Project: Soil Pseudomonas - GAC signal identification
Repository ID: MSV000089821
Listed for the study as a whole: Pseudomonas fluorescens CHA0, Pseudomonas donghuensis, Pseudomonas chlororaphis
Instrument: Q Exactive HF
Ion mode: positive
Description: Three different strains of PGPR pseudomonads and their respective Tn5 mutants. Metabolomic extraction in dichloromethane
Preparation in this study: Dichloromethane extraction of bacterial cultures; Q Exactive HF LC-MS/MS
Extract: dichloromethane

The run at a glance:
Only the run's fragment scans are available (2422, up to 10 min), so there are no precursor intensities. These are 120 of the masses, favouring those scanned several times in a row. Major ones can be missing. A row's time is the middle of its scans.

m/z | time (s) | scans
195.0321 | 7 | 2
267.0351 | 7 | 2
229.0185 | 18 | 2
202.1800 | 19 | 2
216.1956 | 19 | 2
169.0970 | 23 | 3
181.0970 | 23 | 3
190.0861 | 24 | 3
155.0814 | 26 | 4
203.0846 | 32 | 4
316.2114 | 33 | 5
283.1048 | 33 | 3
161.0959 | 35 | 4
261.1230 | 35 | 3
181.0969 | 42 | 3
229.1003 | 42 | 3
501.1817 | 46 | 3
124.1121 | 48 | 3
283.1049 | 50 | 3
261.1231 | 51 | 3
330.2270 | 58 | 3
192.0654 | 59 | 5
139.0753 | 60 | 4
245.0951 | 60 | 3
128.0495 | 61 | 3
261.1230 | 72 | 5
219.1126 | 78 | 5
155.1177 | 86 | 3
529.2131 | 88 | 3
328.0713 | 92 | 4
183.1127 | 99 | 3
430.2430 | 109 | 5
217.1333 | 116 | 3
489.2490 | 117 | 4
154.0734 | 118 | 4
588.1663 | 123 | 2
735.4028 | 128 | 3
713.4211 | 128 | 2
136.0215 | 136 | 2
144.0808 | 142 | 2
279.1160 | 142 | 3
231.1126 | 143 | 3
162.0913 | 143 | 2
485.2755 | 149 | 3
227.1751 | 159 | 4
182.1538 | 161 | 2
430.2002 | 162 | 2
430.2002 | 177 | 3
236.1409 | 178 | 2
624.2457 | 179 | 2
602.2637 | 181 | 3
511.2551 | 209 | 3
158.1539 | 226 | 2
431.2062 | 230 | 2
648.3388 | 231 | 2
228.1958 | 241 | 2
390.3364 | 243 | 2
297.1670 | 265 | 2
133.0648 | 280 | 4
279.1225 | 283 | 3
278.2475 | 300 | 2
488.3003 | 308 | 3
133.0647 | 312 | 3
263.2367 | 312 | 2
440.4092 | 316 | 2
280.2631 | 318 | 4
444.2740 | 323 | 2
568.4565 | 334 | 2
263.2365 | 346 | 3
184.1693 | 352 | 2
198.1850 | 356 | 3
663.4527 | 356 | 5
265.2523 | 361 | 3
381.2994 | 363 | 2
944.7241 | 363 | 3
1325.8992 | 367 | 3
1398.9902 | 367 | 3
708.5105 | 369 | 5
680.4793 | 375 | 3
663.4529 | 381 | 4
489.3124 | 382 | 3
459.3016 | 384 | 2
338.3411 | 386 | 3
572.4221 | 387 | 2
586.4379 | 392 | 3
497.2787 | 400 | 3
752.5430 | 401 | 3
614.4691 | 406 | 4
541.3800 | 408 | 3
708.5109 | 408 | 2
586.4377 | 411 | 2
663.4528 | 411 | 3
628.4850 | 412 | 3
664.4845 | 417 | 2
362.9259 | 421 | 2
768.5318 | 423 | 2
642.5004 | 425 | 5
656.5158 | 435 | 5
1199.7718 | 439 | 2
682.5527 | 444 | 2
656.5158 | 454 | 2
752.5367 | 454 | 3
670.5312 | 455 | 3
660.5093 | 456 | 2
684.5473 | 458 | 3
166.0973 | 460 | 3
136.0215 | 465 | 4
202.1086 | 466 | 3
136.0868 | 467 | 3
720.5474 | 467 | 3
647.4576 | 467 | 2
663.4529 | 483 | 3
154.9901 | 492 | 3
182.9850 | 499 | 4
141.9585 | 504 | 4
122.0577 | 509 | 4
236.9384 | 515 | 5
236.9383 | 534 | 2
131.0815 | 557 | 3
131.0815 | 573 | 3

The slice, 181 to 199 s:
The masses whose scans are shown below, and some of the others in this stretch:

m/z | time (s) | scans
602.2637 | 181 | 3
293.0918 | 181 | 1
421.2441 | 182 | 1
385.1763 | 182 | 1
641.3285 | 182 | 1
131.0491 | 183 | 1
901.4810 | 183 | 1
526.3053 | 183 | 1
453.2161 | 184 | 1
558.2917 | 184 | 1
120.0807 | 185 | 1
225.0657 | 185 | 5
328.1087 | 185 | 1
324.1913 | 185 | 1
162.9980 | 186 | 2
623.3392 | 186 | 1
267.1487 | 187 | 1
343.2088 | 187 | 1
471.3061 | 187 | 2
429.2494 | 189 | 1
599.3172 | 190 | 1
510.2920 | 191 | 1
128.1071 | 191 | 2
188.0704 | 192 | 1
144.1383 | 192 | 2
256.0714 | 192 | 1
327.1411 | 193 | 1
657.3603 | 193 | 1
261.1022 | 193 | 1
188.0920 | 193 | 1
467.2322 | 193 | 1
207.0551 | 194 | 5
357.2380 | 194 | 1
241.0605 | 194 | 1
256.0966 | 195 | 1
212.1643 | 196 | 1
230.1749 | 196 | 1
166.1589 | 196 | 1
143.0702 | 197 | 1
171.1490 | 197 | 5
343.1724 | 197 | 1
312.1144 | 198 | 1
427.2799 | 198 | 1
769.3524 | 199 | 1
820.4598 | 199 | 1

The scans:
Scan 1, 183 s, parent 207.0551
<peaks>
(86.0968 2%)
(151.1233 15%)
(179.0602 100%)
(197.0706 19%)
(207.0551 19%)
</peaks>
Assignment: C13H8N2O2, seen as [M+H-H2O]+; assigned to phenazine-1-carboxylic acid, O=C(O)c1cccc2nc3ccccc3nc12. (p = 0.92).
Peak formulas, by exact mass: m/z 179.0602 C12H7N2+ (loss of CO); m/z 207.0551 precursor
Structure candidates for C13H8N2O2 [M+H-H2O]+, most likely first: phenazine-1-carboxylic acid, O=C(O)c1cccc2nc3ccccc3nc12, p=0.92; something else, p=0.08

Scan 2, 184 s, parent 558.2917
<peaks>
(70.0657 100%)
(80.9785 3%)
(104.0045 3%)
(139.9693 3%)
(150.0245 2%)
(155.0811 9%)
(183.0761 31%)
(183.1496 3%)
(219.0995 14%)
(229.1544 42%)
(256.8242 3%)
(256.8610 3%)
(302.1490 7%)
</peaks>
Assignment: Composition C28H40N5O7+; not identified further. (p = 0.96).
Peak formulas, by exact mass: m/z 70.0657 C4H8N+; m/z 155.0811 C7H11N2O2+; m/z 183.0761 C8H11N2O3+; m/z 219.0995 C11H13N3O2+•; m/z 229.1544 C11H21N2O3+

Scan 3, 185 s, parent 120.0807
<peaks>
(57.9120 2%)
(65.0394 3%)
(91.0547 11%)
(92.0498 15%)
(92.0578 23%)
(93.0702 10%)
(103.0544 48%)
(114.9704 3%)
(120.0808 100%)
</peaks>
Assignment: Composition C8H10N+; not identified further. (p = 1.00).
Peak formulas, by exact mass: m/z 65.0394 C5H5+ (loss of C3H5N); m/z 91.0547 C7H7+ (loss of CH3N); m/z 92.0498 C6H6N+ (loss of C2H4); m/z 93.0702 C7H9+ (loss of HCN); m/z 103.0544 C8H7+ (loss of NH3); m/z 120.0808 precursor

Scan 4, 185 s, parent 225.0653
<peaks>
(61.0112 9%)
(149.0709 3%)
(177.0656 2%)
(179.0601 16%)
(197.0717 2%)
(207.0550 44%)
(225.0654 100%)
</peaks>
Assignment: Composition C13H9N2O2+; not identified further. (p = 1.00). Likely class: Diazanaphthalenes.
Peak formulas, by exact mass: m/z 179.0601 C12H7N2+ (loss of CH2O2); m/z 207.0550 C13H7N2O+ (loss of H2O); m/z 225.0654 precursor

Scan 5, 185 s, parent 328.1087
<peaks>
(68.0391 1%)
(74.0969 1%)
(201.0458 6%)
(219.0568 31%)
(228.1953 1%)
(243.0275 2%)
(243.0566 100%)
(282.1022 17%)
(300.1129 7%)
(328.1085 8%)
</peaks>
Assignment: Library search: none. Ranked ion formulas (unconfirmed): C17H15FN3O3+, score 0.88; C18H19NO3P+, score 0.10. The first would be C17H14FN3O3 as [M+H]+. If C17H15FN3O3+: fragment formulas: 243.0566 C13H8FN2O2+, 219.0568 C11H8FN2O2+.

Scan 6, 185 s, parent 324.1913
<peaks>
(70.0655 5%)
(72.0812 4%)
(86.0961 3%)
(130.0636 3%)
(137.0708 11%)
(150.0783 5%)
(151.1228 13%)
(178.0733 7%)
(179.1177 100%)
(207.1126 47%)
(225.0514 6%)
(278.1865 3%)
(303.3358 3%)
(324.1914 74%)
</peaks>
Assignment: Ion C16H26N3O4+, likely [M+H]+ of C16H25N3O4; structure open. (p = 0.87). Likely class: Carboxylic acids and derivatives.
Peak formulas, by exact mass: m/z 70.0655 C4H8N+; m/z 137.0708 C7H9N2O+; m/z 151.1228 C9H15N2+; m/z 179.1177 C10H15N2O+; m/z 207.1126 C11H15N2O2+; m/z 324.1914 precursor

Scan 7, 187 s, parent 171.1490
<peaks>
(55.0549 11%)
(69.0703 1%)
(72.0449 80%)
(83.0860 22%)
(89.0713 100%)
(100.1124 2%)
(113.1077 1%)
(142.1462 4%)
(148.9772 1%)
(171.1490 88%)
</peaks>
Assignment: Ion C9H19N2O+, likely [M+H]+ of C9H18N2O; structure open. (p = 0.90).
Peak formulas, by exact mass: m/z 55.0549 C4H7+; m/z 72.0449 C3H6NO+ (loss of C6H13N); m/z 83.0860 C6H11+ (loss of C3H8N2O); m/z 89.0713 C3H9N2O+ (loss of C6H10); m/z 171.1490 precursor
Structure candidates for C9H18N2O [M+H]+, most likely first: 3-Cyclohexyl-1,1-dimethylurea, CN(C)C(=O)NC1CCCCC1, p=0.28; something else, p=0.72

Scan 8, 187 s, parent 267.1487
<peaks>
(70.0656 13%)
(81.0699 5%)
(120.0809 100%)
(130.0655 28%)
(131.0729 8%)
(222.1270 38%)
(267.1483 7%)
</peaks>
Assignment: Composition C17H19N2O+; not identified further. (p = 0.99).
Peak formulas, by exact mass: m/z 70.0656 C4H8N+; m/z 81.0699 C6H9+; m/z 120.0809 C8H10N+; m/z 130.0655 C9H8N+; m/z 222.1270 C16H16N+ (loss of CH3NO); m/z 267.1483 precursor

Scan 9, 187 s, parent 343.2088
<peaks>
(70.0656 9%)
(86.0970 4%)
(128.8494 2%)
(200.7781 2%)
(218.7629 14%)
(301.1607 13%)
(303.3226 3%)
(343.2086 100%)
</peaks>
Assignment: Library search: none. No confident formula. Fragments with one fitting formula: 86.0970 C5H12N+, 70.0656 C4H8N+. Possible markers: 86.0970 (leucine or isoleucine immonium), 70.0656 (proline immonium).

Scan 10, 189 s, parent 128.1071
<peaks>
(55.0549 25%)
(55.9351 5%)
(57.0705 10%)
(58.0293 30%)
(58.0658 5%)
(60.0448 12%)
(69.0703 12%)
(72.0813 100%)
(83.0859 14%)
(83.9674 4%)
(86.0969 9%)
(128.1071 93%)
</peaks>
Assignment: Composition C7H14NO+; not identified further. (p = 0.97).
Peak formulas, by exact mass: m/z 55.0549 C4H7+ (loss of C3H7NO); m/z 57.0705 C4H9+ (loss of C3H5NO); m/z 58.0293 C2H4NO+ (loss of C5H10); m/z 58.0658 C3H8N+ (loss of C4H6O); m/z 60.0448 C2H6NO+ (loss of C5H8); m/z 69.0703 C5H9+ (loss of C2H5NO); m/z 72.0813 C4H10N+ (loss of C3H4O); m/z 83.0859 C6H11+ (loss of CH3NO); m/z 86.0969 C5H12N+ (loss of C2H2O); m/z 128.1071 precursor

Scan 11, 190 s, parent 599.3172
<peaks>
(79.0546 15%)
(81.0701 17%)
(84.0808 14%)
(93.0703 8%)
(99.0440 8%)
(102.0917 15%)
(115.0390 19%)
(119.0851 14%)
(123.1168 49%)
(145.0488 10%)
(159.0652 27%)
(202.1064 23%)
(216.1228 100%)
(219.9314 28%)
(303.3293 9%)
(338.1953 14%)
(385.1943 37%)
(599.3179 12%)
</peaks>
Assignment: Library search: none. No confident formula. Fragments with one fitting formula: 159.0652 C7H11O4+, 123.1168 C9H15+, 115.0390 C5H7O3+, 102.0917 C5H12NO+, 99.0440 C5H7O2+, 93.0703 C7H9+, 84.0808 C5H10N+, 81.0701 C6H9+, 79.0546 C6H7+.

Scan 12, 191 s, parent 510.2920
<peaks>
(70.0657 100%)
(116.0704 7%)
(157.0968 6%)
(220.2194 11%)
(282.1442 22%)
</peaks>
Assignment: Ion C24H40N5O7+, likely [M+H]+ of C24H39N5O7; structure open. (p = 0.98).
Peak formulas, by exact mass: m/z 70.0657 C4H8N+; m/z 116.0704 C5H10NO2+; m/z 157.0968 C7H13N2O2+
Structure candidates for C24H39N5O7 [M+H]+, most likely first: CCC(C)C(NC(=O)C1CCCN1C(=O)C(CO)NC(=O)C1CCCN1)C(=O)N1CCCC1C(=O)O (in silico), p=0.16; CCC(C)C(NC(=O)C1CCCN1C(=O)C1CCCN1C(=O)C(N)CO)C(=O)N1CCCC1C(=O)O (in silico), p=0.05; something else, p=0.79

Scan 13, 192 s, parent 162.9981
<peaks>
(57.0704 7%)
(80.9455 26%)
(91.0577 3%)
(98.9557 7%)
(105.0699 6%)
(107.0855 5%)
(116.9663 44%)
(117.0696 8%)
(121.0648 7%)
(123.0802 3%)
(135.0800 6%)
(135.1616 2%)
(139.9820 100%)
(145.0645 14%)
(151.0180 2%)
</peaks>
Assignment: Reads as inorganic or metal-containing ion. (p = 0.80)

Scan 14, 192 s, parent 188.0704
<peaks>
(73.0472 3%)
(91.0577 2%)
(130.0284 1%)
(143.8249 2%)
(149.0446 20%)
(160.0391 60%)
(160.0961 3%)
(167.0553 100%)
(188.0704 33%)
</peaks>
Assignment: Reads as siloxane background ion. (p = 0.95)

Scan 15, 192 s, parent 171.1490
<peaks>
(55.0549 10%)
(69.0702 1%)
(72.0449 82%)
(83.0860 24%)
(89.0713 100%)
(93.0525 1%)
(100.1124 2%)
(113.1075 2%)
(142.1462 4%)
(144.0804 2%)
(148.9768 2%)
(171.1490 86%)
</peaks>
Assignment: Ion C9H19N2O+, likely [M+H]+ of C9H18N2O; structure open. (p = 0.90).
Peak formulas, by exact mass: m/z 55.0549 C4H7+; m/z 72.0449 C3H6NO+ (loss of C6H13N); m/z 83.0860 C6H11+ (loss of C3H8N2O); m/z 89.0713 C3H9N2O+ (loss of C6H10); m/z 171.1490 precursor
Structure candidates for C9H18N2O [M+H]+, most likely first: 3-Cyclohexyl-1,1-dimethylurea, CN(C)C(=O)NC1CCCCC1, p=0.28; something else, p=0.72

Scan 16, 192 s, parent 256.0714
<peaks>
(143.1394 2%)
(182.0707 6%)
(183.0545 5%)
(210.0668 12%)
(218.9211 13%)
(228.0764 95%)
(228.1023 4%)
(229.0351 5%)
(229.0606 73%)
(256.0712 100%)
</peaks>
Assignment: Ion C13H10N3O3+, likely [M+H]+ of C13H9N3O3; structure open. (p = 0.96).
Peak formulas, by exact mass: m/z 182.0707 C11H8N3+ (loss of C2H2O3); m/z 210.0668 C12H8N3O+ (loss of CH2O2); m/z 228.0764 C12H10N3O2+ (loss of CO); m/z 229.0606 C12H9N2O3+ (loss of HCN); m/z 256.0712 precursor
Structure candidates for C13H9N3O3 [M+H]+, most likely first: 1-carbamoyl-9H-pyrido[3,4-b]indole-3-carboxylic acid, NC(=O)c1nc(C(=O)O)cc2c1[nH]c1ccccc12, p=0.48; something else, p=0.52

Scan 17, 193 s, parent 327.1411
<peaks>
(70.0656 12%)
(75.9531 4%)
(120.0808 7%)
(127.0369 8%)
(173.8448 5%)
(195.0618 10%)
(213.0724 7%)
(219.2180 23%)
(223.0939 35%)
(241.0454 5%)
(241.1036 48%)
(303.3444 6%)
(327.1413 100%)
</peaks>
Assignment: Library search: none. No confident formula. Fragments with one fitting formula: 120.0808 C8H10N+, 70.0656 C4H8N+. Possible markers: 70.0656 (proline immonium).

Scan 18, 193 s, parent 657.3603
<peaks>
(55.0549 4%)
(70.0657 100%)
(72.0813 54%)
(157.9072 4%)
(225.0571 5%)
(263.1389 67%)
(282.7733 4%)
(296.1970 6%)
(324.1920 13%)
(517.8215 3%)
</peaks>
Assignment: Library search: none. No confident formula. Fragments with one fitting formula: 72.0813 C4H10N+, 70.0657 C4H8N+. Possible markers: 70.0657 (proline immonium).

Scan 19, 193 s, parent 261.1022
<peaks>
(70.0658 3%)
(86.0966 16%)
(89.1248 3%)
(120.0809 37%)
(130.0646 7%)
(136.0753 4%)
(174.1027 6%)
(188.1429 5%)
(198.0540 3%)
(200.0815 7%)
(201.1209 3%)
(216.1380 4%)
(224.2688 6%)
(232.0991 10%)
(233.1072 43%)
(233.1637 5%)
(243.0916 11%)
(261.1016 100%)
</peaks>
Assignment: Composition C17H13N2O+; not identified further.

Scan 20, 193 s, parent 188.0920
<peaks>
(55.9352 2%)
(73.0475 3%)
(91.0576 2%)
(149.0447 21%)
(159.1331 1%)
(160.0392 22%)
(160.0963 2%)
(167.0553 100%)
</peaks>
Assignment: Reads as siloxane background ion. (p = 0.95)

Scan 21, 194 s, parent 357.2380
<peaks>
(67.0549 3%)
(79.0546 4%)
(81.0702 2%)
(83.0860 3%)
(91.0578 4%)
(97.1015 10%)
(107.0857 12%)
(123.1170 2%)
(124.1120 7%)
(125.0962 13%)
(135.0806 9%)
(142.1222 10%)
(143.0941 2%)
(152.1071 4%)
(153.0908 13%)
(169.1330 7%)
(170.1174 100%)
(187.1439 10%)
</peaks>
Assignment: Ion C18H33N2O5+, likely [M+H]+ of C18H32N2O5; structure open. (p = 0.93).
Peak formulas, by exact mass: m/z 97.1015 C7H13+; m/z 107.0857 C8H11+; m/z 124.1120 C8H14N+; m/z 125.0962 C8H13O+; m/z 135.0806 C9H11O+; m/z 142.1222 C8H16NO+; m/z 152.1071 C9H14NO+; m/z 153.0908 C9H13O2+; m/z 169.1330 C9H17N2O+; m/z 170.1174 C9H16NO2+; m/z 187.1439 C9H19N2O2+
Structure candidates for C18H32N2O5 [M+H]+, most likely first: NC(=O)CCCCCCCC(=O)NC(=O)CCCCCCCC(=O)O (in silico), p=0.19; something else, p=0.81

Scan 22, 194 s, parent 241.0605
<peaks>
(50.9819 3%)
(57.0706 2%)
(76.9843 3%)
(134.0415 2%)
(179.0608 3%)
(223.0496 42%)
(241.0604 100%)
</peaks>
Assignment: Ion C13H9N2O3+, likely [M+H]+ of C13H8N2O3; structure open. (p = 0.97). Likely class: Diazanaphthalenes.
Peak formulas, by exact mass: m/z 179.0608 C12H7N2+ (loss of CH2O3); m/z 223.0496 C13H7N2O2+ (loss of H2O); m/z 241.0604 precursor
Structure candidates for C13H8N2O3 [M+H]+, most likely first: 2-Hydroxyphenanzine-1-Carboxylic acid, O=C(O)c1c2[nH]c3ccccc3nc-2ccc1=O, p=0.13; 6-hydroxyphenazine-1-carboxylic acid, O=C(O)c1cccc2nc3c(O)cccc3nc12, p=0.06; something else, p=0.81

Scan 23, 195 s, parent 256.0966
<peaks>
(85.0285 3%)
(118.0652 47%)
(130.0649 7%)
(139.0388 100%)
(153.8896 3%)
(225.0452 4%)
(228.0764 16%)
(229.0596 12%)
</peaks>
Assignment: Ion C15H14NO3+, likely [M+H]+ of C15H13NO3; structure open. (p = 0.93).
Peak formulas, by exact mass: m/z 118.0652 C8H8N+; m/z 130.0649 C9H8N+; m/z 139.0388 C7H7O3+

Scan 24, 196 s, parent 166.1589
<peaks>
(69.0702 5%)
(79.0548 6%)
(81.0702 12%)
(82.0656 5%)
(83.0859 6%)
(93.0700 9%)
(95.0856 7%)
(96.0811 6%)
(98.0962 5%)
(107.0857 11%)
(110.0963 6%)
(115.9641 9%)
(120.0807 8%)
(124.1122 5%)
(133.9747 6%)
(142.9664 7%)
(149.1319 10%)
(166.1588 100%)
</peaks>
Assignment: Composition C11H20N+; not identified further. Possibly formed in the source. (p = 0.96).
Peak formulas, by exact mass: m/z 69.0702 C5H9+ (loss of C6H11N); m/z 79.0548 C6H7+ (loss of C5H13N); m/z 81.0702 C6H9+ (loss of C5H11N); m/z 82.0656 C5H8N+ (loss of C6H12); m/z 83.0859 C6H11+ (loss of C5H9N); m/z 93.0700 C7H9+ (loss of C4H11N); m/z 95.0856 C7H11+ (loss of C4H9N); m/z 96.0811 C6H10N+ (loss of C5H10); m/z 98.0962 C6H12N+ (loss of C5H8); m/z 107.0857 C8H11+ (loss of C3H9N); m/z 110.0963 C7H12N+ (loss of C4H8); m/z 124.1122 C8H14N+ (loss of C3H6); m/z 149.1319 C11H17+ (loss of NH3); m/z 166.1588 precursor

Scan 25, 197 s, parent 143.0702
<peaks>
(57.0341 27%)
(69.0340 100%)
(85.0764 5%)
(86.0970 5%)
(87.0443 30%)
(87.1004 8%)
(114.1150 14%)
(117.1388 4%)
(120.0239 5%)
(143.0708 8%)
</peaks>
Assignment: Composition C7H11O3+; not identified further. (p = 1.00).
Peak formulas, by exact mass: m/z 57.0341 C3H5O+ (loss of C4H6O2); m/z 69.0340 C4H5O+ (loss of C3H6O2); m/z 87.0443 C4H7O2+ (loss of C3H4O); m/z 143.0708 precursor
Structure candidates, most likely first: Glycidyl methacrylate, C=C(C)C(=O)OCC1CO1 as [M+H]+, p=0.28; 3,3-dihydroxypropyl (E)-but-2-enoate, CC=CC(=O)OCCC(O)O as [M+H-H2O]+, p=0.06; 1,3-dihydroxypropan-2-yl (Z)-but-2-enoate, CC=CC(=O)OC(CO)CO as [M+H-H2O]+, p=0.05; 2,3-dihydroxypropyl 2-methylprop-2-enoate, C=C(C)C(=O)OCC(O)CO as [M+H-H2O]+, p=0.05; 3,3-dihydroxypropyl 2-methylprop-2-enoate, C=C(C)C(=O)OCCC(O)O as [M+H-H2O]+, p=0.05; something else, p=0.51

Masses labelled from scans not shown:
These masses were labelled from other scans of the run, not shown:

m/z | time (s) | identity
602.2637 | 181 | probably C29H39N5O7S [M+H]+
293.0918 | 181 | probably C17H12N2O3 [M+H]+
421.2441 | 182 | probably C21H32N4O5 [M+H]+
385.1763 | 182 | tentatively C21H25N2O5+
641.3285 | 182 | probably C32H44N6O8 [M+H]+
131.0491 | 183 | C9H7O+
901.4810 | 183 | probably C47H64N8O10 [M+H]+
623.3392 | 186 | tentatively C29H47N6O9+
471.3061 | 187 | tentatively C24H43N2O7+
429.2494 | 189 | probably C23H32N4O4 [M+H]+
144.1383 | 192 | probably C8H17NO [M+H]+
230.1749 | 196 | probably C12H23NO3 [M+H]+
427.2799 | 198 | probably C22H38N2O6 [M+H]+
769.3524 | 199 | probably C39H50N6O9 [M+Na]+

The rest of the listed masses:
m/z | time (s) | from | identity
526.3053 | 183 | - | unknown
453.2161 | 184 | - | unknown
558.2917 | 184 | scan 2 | C28H40N5O7+
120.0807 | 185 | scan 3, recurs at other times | C8H10N+ (perhaps background, or a peak's tail)
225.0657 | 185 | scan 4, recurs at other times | C13H9N2O2+ (perhaps background, or a peak's tail)
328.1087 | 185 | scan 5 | unknown
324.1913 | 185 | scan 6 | probably C16H25N3O4 [M+H]+
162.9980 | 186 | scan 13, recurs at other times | probably an inorganic or metal-containing ion (perhaps background, or a peak's tail)
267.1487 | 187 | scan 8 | C17H19N2O+
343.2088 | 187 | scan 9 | unknown
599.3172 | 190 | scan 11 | unknown
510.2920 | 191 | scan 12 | probably C24H39N5O7 [M+H]+
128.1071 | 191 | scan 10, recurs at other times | C7H14NO+ (perhaps background, or a peak's tail)
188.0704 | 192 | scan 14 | probably a siloxane background ion
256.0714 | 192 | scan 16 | probably C13H9N3O3 [M+H]+
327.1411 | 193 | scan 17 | unknown
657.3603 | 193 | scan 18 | unknown
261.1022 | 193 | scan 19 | probably C17H13N2O+
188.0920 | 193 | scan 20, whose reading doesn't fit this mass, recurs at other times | unknown (perhaps background, or a peak's tail)
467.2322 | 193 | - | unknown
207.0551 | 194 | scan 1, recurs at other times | phenazine-1-carboxylic acid, C13H8N2O2 [M+H-H2O]+ (perhaps background, or a peak's tail)
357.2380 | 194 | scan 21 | probably C18H32N2O5 [M+H]+
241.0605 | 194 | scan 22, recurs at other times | probably C13H8N2O3 [M+H]+ (perhaps background, or a peak's tail)
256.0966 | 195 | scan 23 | probably C15H13NO3 [M+H]+
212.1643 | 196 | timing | probably [M+H-H2O]+ of the molecule that gives 230.1749 (C12H23NO3)
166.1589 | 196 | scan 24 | C11H20N+
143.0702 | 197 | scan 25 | C7H11O3+
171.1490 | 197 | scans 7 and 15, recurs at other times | probably C9H18N2O [M+H]+ (perhaps background, or a peak's tail)
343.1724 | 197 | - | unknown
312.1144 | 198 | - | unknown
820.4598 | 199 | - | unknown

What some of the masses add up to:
- At 196 s, 2 masses probably come from one molecule, C12H23NO3: 230.1749 [M+H]+ and 212.1643 [M+H-H2O]+.